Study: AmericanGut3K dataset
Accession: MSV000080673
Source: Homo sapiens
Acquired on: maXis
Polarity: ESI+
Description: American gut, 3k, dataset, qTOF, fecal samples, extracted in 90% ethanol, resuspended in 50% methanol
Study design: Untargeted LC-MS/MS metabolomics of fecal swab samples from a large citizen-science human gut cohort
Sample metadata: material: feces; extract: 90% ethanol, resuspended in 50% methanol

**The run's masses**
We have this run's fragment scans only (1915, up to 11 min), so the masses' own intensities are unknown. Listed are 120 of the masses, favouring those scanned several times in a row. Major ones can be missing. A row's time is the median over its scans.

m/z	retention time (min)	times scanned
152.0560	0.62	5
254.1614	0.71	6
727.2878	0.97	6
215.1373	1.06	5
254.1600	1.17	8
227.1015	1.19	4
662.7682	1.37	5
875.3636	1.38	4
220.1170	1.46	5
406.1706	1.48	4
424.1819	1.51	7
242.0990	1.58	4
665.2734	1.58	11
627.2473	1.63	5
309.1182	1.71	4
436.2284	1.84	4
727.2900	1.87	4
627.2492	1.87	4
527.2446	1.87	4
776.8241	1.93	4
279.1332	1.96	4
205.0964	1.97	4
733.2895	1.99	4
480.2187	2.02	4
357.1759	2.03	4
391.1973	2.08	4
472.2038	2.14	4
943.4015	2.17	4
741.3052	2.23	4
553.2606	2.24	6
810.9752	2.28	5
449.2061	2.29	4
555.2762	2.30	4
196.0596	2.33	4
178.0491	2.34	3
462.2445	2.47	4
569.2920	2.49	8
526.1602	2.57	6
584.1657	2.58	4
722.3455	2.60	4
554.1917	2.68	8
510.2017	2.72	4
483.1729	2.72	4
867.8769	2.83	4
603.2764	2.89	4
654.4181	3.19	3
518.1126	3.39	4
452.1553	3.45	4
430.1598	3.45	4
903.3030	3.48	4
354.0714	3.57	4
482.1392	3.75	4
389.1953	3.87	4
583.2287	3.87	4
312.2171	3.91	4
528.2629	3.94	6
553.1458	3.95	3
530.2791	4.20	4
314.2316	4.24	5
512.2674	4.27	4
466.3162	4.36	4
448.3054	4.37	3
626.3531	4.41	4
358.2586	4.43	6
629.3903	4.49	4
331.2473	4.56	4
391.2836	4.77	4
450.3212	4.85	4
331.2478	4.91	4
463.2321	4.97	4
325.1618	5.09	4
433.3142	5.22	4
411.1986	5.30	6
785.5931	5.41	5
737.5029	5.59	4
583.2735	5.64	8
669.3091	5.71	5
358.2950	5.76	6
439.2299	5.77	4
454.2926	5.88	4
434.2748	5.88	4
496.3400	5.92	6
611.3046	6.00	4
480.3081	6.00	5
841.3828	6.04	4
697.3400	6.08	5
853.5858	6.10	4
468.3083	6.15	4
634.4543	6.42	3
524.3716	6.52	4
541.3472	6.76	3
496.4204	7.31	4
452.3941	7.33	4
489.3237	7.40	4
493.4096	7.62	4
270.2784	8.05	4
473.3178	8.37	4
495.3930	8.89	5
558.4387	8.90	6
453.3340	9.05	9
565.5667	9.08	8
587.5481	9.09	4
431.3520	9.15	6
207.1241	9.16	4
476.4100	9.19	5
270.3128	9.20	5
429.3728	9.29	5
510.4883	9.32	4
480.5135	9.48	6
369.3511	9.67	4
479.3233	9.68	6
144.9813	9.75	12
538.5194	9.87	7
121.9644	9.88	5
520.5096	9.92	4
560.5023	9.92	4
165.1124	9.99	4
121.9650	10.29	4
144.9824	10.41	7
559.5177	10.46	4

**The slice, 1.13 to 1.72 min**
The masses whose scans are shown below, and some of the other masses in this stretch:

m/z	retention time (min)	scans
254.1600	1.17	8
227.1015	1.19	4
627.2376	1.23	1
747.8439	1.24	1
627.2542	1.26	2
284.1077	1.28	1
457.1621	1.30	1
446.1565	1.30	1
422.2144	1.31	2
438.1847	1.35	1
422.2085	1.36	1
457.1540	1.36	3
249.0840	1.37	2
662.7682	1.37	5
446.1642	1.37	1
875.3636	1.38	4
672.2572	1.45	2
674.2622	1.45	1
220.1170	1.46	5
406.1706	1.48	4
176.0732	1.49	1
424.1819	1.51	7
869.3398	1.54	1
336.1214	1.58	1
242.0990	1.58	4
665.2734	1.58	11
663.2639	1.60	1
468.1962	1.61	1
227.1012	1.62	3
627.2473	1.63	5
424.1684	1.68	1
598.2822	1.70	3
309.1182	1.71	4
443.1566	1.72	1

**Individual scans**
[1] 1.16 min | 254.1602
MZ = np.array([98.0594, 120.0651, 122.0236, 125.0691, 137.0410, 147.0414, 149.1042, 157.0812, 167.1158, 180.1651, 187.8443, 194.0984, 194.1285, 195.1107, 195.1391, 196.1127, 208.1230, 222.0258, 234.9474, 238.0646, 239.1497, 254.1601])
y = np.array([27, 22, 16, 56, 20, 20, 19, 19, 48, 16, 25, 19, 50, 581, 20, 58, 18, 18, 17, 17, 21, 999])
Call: Ion C11H20N5O2+, likely [M+H]+ of C11H19N5O2; structure open. Likely class: Carboxylic acids and derivatives. This scan alone may not settle the call.
Chance of each structure for C11H19N5O2 [M+H]+:
  Verpacamide A, NC(N)=NCCCC1NC(=O)C2CCCN2C1=O: 41%
  other: 59%
Peak assignments:
  254.1601 C11H20N5O2+ (precursor)
  195.1107 C10H15N2O2+ loss of CH5N3
  194.1285 C10H16N3O+ loss of CH4N2O
  167.1158 C9H15N2O+ loss of C2H5N3O
  125.0691 C6H9N2O+ loss of C5H11N3O
  98.0594 C5H8NO+ loss of C6H12N4O

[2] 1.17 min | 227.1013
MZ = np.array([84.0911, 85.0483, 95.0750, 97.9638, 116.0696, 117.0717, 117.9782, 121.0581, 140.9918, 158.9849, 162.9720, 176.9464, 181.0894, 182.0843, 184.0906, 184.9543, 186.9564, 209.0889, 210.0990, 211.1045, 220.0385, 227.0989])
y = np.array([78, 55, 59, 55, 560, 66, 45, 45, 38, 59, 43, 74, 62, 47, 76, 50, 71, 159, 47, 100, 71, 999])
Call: Losses from the precursor: H2O to 209.0889. Candidate ion formulas, none certain: C10H15N2O4+, score 0.65. Top candidate: [M+H]+ of C10H14N2O4. Under C10H15N2O4+: assigned product ions: 209.0889 C10H13N2O3+, 140.9918 C4HN2O4+, 116.0696 C5H10NO2+. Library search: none.

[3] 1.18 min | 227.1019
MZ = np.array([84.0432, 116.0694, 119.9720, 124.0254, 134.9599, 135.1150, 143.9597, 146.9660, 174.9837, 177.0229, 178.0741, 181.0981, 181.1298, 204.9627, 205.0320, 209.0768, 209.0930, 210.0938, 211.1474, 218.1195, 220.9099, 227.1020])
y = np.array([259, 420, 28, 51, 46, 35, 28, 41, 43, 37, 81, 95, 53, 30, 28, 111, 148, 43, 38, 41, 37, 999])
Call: Ion C10H15N2O4+, likely [M+H]+ of C10H14N2O4; structure open. This scan alone may not settle the call.
Peak assignments:
  227.1020 C10H15N2O4+ (precursor)
  124.0254 C5H4N2O2+•
  116.0694 C5H10NO2+ loss of C5H5NO2
  84.0432 C4H6NO+ loss of C6H9NO3

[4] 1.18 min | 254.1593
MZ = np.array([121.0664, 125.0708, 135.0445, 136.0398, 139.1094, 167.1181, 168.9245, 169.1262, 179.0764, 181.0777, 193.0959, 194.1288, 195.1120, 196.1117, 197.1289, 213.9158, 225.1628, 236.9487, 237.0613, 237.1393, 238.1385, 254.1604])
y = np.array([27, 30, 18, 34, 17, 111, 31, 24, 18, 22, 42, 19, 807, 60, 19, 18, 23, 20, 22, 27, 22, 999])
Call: Ion C11H20N5O2+, likely [M+H]+ of C11H19N5O2; structure open. This scan alone may not settle the call.
Chance of each structure for C11H19N5O2 [M+H]+:
  Verpacamide A, NC(N)=NCCCC1NC(=O)C2CCCN2C1=O: 49%
  other: 51%
Peak assignments:
  254.1604 C11H20N5O2+ (precursor)
  195.1120 C10H15N2O2+ loss of CH5N3
  193.0959 C10H13N2O2+ loss of CH7N3

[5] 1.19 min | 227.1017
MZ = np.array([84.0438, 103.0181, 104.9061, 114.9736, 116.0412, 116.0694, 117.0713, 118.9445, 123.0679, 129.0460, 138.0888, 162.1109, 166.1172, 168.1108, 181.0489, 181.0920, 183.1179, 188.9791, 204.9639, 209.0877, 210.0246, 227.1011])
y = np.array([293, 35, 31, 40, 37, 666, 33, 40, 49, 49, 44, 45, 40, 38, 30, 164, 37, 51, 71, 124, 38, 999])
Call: Ion C10H15N2O4+, likely [M+H]+ of C10H14N2O4; structure open. This scan alone may not settle the call.
Peak assignments:
  227.1011 C10H15N2O4+ (precursor)
  181.0489 C9H9O4+ loss of CH6N2
  116.0694 C5H10NO2+ loss of C5H5NO2
  84.0438 C4H6NO+ loss of C6H9NO3

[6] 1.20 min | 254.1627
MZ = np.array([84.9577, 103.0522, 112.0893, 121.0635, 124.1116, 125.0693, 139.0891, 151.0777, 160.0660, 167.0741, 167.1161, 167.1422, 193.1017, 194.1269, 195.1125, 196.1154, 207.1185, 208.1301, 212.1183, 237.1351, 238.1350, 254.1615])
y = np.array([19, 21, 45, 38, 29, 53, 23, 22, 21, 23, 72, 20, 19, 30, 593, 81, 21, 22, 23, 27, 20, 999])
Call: Tentative composition C11H20N5O2+. This scan alone may not settle the call.
Chance of each structure for C11H19N5O2 [M+H]+:
  Verpacamide A, NC(N)=NCCCC1NC(=O)C2CCCN2C1=O: 32%
  other: 68%
Peak assignments:
  254.1615 C11H20N5O2+ (precursor)
  195.1125 C10H15N2O2+ loss of CH5N3
  194.1269 C10H16N3O+ loss of CH4N2O
  167.1161 C9H15N2O+ loss of C2H5N3O
  125.0693 C6H9N2O+ loss of C5H11N3O
  124.1116 C8H14N+ loss of C3H6N4O2
  121.0635 C8H9O+ loss of C3H11N5O

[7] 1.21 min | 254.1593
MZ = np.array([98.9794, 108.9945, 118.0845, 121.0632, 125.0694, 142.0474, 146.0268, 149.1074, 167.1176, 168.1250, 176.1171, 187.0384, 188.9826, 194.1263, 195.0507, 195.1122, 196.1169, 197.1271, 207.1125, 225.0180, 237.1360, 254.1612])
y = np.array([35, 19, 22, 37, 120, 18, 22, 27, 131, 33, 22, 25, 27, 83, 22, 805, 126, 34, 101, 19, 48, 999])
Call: Fragments with one fitting formula: 167.1176 C9H15N2O+. Candidate ion formulas, none certain: C11H20N5O2+, score 0.37. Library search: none.

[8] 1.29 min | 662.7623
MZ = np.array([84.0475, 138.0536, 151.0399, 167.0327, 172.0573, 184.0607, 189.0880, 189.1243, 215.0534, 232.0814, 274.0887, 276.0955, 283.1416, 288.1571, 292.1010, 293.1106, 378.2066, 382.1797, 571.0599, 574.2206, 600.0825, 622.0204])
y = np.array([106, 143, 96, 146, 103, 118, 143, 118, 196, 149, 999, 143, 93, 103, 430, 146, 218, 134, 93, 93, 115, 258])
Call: Formula: undetermined. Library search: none.

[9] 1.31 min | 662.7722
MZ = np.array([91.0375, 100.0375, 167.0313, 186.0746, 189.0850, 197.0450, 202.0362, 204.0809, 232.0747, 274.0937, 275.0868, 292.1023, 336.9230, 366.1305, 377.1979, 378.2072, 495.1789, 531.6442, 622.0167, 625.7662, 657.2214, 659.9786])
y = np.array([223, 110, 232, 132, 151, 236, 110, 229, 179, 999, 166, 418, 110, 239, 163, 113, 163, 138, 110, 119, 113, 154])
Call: Fragments with one fitting formula: 91.0375 C3H7O3+. Formula: undetermined. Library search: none.

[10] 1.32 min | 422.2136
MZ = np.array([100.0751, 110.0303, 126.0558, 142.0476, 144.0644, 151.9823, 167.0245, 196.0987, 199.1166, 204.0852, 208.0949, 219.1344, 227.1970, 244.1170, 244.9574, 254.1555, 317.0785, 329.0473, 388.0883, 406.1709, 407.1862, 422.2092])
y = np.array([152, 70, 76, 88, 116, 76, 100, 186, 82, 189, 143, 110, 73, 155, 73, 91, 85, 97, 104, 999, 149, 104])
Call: Losses from the precursor: C8H13NO5 to 219.1344. Fragments with one fitting formula: 144.0644 C6H10NO3+. Formula: undetermined. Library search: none.

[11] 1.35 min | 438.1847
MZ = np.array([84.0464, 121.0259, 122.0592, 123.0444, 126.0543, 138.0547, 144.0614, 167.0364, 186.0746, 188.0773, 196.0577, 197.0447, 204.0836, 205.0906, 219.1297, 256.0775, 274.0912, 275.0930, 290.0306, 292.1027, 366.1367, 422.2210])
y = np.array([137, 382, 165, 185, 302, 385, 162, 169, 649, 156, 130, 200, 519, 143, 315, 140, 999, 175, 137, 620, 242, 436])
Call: Fragments with one fitting formula: 138.0547 C7H8NO2+, 123.0444 C7H7O2+. Formula: undetermined. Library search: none.

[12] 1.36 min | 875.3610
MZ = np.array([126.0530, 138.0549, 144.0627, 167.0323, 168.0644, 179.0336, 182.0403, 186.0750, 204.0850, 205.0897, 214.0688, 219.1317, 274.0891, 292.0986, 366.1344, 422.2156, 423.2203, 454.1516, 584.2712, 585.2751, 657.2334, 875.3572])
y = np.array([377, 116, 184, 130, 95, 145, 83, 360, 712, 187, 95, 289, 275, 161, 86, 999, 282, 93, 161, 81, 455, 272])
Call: Tentative composition C34H59N4O22+.
Peak assignments:
  875.3572 C34H59N4O22+ (precursor)
  657.2334 C25H41N2O18+
  584.2712 C21H46NO17+
  422.2156 C22H32NO7+
  274.0891 C11H16NO7+
  219.1317 C9H19N2O4+
  214.0688 C9H12NO5+
  204.0850 C8H14NO5+
  186.0750 C8H12NO4+
  182.0403 C3H8N3O6+
  168.0644 C8H10NO3+
  167.0323 C8H7O4+
  138.0549 C7H8NO2+

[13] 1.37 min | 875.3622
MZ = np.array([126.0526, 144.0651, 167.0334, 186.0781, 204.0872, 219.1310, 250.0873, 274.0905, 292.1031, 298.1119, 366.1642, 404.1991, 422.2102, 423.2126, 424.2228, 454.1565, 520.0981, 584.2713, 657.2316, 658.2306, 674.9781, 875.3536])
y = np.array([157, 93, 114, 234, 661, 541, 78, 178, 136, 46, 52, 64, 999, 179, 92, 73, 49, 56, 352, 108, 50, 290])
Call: Tentative composition C34H59N4O22+.
Peak assignments:
  875.3536 C34H59N4O22+ (precursor)
  658.2306 C22H44NO21+
  657.2316 C25H41N2O18+
  584.2713 C21H46NO17+
  454.1565 C23H24N3O7+
  366.1642 C17H24N3O6+
  298.1119 C10H20NO9+
  292.1031 C14H16N2O5+•
  274.0905 C11H16NO7+
  219.1310 C9H19N2O4+
  204.0872 C11H12N2O2+•
  186.0781 C11H10N2O+•
  144.0651 C6H10NO3+
  126.0526 C4H6N4O+•

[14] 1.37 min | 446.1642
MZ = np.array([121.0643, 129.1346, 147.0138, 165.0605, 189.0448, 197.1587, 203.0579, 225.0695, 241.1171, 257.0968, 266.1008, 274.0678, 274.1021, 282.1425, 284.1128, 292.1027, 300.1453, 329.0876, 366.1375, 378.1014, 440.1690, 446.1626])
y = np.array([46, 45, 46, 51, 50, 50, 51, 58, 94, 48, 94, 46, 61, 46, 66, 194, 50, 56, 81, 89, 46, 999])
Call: Losses from the precursor: C5H8 to 378.1014, C6H12O6 to 266.1008. Formula: undetermined. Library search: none.

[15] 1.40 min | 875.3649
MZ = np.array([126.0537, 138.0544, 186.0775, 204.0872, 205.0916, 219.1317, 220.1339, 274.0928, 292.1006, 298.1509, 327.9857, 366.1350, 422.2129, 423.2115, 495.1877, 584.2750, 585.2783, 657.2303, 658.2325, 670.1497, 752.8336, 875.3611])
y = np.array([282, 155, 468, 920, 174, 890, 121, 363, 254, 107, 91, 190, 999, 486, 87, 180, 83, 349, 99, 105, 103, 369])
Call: Tentative composition C34H59N4O22+.
Peak assignments:
  875.3611 C34H59N4O22+ (precursor)
  670.1497 C25H34O21+•
  327.9857 C6H6N3O13+
  298.1509 C17H20N3O2+
  292.1006 C11H18NO8+
  274.0928 C14H14N2O4+•
  219.1317 C9H19N2O4+
  204.0872 C11H12N2O2+•
  186.0775 C11H10N2O+•
  138.0544 C7H8NO2+
  126.0537 C6H8NO2+

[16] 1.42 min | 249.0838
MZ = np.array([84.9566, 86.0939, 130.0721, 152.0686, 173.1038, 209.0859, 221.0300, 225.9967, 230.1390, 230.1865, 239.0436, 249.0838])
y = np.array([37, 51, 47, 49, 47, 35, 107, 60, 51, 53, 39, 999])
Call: Composition C10H14N2NaO4+; not identified further. Another ion of the same compound would help confirm this.

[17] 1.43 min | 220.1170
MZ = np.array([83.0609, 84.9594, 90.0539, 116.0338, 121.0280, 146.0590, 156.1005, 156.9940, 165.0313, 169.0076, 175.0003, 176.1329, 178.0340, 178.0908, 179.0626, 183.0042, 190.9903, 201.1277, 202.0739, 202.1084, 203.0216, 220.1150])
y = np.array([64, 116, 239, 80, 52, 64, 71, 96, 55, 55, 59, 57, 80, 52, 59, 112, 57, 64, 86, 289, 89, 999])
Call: Tentative composition C9H18NO5+.

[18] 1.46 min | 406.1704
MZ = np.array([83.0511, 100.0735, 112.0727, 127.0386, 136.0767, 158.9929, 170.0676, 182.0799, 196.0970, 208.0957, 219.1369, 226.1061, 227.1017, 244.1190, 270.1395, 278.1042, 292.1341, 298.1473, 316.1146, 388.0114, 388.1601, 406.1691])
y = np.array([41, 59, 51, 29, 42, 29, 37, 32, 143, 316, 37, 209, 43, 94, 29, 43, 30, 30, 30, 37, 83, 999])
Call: Ion C17H28NO10+, likely [M+H]+ of C17H27NO10; structure open.
Chance of each structure for C17H27NO10 [M+H]+:
  C=C(C)C1=C(NC(C)=O)C(O)C(OC2OC(CO)C(O)C(O)C2O)C(CO)O1: 15%
  other: 85%
Peak assignments:
  406.1691 C17H28NO10+ (precursor)
  388.1601 C17H26NO9+ loss of H2O
  316.1146 C17H18NO5+
  298.1473 C11H24NO8+ loss of C6H4O2
  226.1061 C11H16NO4+ loss of C6H12O6
  219.1369 C14H19O2+ loss of C3H9NO8
  208.0957 C11H14NO3+ loss of C6H14O7
  182.0799 C9H12NO3+
  127.0386 C6H7O3+

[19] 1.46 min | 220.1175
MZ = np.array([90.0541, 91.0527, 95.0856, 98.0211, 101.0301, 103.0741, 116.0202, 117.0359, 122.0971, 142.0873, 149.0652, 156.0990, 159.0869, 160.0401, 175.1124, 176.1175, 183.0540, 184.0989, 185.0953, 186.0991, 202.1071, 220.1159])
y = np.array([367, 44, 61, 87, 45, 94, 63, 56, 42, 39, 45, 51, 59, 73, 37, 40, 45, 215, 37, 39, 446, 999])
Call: [M+H]+ of C9H17NO5; a weak lead is pantothenic acid, CC(C)(CO)C(O)C(=O)NCCC(=O)O or something close to it.
Chance of each structure for C9H17NO5 [M+H]+:
  pantothenic acid, CC(C)(CO)C(O)C(=O)NCCC(=O)O: 33%
  other: 67%
Peak assignments:
  220.1159 C9H18NO5+ (precursor)
  202.1071 C9H16NO4+ loss of H2O
  103.0741 C5H11O2+ loss of C4H7NO3
  95.0856 C7H11+ loss of C2H7NO5
  91.0527 C7H7+
  90.0541 C3H8NO2+ loss of C6H10O3

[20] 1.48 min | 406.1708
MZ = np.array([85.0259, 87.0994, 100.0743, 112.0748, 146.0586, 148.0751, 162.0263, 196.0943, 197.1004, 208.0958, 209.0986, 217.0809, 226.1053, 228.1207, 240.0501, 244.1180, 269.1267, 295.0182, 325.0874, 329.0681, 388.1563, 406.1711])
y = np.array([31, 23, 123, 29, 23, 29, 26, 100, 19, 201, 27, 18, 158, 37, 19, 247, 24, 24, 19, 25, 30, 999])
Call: Tentative composition C17H28NO10+.
Peak assignments:
  406.1711 C17H28NO10+ (precursor)
  388.1563 C17H26NO9+ loss of H2O
  325.0874 C15H17O8+
  244.1180 C11H18NO5+ loss of C6H10O5
  228.1207 C11H18NO4+ loss of C6H10O6
  226.1053 C11H16NO4+ loss of C6H12O6
  208.0958 C11H14NO3+ loss of C6H14O7
  196.0943 C10H14NO3+
  148.0751 C9H10NO+
  146.0586 C9H8NO+
  112.0748 C6H10NO+
  100.0743 C5H10NO+

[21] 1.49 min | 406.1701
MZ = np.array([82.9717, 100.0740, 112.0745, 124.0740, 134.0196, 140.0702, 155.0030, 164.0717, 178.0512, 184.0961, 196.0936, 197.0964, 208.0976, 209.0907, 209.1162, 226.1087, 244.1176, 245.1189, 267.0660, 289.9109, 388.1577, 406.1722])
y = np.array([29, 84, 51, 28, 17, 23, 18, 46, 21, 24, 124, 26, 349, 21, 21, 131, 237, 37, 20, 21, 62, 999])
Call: Losses from the precursor: H2O to 388.1577, C6H10O5 to 244.1176. Fragments with one fitting formula: 140.0702 C7H10NO2+. Formula: undetermined. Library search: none.

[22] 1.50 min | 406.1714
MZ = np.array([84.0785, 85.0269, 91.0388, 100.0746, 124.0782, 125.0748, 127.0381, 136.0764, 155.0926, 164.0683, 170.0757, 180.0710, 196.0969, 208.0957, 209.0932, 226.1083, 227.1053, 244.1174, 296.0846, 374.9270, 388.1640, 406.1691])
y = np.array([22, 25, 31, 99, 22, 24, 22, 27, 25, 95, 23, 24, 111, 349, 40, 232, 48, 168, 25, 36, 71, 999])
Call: Composition C17H28NO10+; not identified further.
Peak assignments:
  406.1691 C17H28NO10+ (precursor)
  244.1174 C11H18NO5+ loss of C6H10O5
  227.1053 C15H15O2+
  209.0932 C15H13O+
  208.0957 C11H14NO3+ loss of C6H14O7
  196.0969 C10H14NO3+
  164.0683 C9H10NO2+
  127.0381 C6H7O3+
  100.0746 C5H10NO+
  91.0388 C3H7O3+
  85.0269 C4H5O2+

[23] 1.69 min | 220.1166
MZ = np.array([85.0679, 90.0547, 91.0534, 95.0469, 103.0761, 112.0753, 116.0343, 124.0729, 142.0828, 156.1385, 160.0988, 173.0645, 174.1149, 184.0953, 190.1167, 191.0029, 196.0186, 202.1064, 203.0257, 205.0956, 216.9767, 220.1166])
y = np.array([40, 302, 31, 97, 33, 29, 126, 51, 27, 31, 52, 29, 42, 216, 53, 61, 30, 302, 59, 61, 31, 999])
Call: Likely pantothenic acid, CC(C)(CO)C(O)C(=O)NCCC(=O)O (C9H17NO5, [M+H]+). Likely class: Organooxygen compounds. This scan alone may not settle the call.
Chance of each structure for C9H17NO5 [M+H]+:
  pantothenic acid, CC(C)(CO)C(O)C(=O)NCCC(=O)O: 85%
  other: 15%
Peak assignments:
  220.1166 C9H18NO5+ (precursor)
  202.1064 C9H16NO4+ loss of H2O
  184.0953 C9H14NO3+ loss of 2 H2O
  116.0343 C4H6NO3+ from *C(=O)NCCC(=O)O
  112.0753 C6H10NO+ loss of C3H8O4
  91.0534 C7H7+
  90.0547 C3H8NO2+ loss of C6H10O3

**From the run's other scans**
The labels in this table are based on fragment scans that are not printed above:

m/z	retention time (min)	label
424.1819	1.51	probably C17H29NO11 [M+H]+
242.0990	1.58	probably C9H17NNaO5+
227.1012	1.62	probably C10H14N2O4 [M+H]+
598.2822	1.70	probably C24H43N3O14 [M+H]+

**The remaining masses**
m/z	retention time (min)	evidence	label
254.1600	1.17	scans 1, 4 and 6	probably C11H19N5O2 [M+H]+
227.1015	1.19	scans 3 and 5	probably C10H14N2O4 [M+H]+
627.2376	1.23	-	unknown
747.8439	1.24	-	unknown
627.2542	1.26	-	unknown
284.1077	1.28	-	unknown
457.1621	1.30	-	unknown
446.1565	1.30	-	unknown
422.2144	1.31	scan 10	unknown
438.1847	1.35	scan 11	unknown
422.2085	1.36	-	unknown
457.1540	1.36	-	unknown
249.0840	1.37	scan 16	probably C10H14N2NaO4+
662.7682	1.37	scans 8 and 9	unknown
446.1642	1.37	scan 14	unknown
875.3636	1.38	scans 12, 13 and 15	tentatively C34H59N4O22+
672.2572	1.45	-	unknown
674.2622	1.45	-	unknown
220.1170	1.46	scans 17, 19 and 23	likely pantothenic acid, C9H17NO5 [M+H]+
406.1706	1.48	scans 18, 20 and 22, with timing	probably [M+H-H2O]+ of the molecule that gives 424.1819 (C17H29NO11)
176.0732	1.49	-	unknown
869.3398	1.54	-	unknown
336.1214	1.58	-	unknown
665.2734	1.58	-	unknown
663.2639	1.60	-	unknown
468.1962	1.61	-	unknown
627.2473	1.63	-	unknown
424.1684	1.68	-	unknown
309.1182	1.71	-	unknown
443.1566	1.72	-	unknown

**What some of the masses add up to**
- At 1.51 min, 2 masses probably come from one molecule, C17H29NO11: 424.1819 [M+H]+ and 406.1706 [M+H-H2O]+.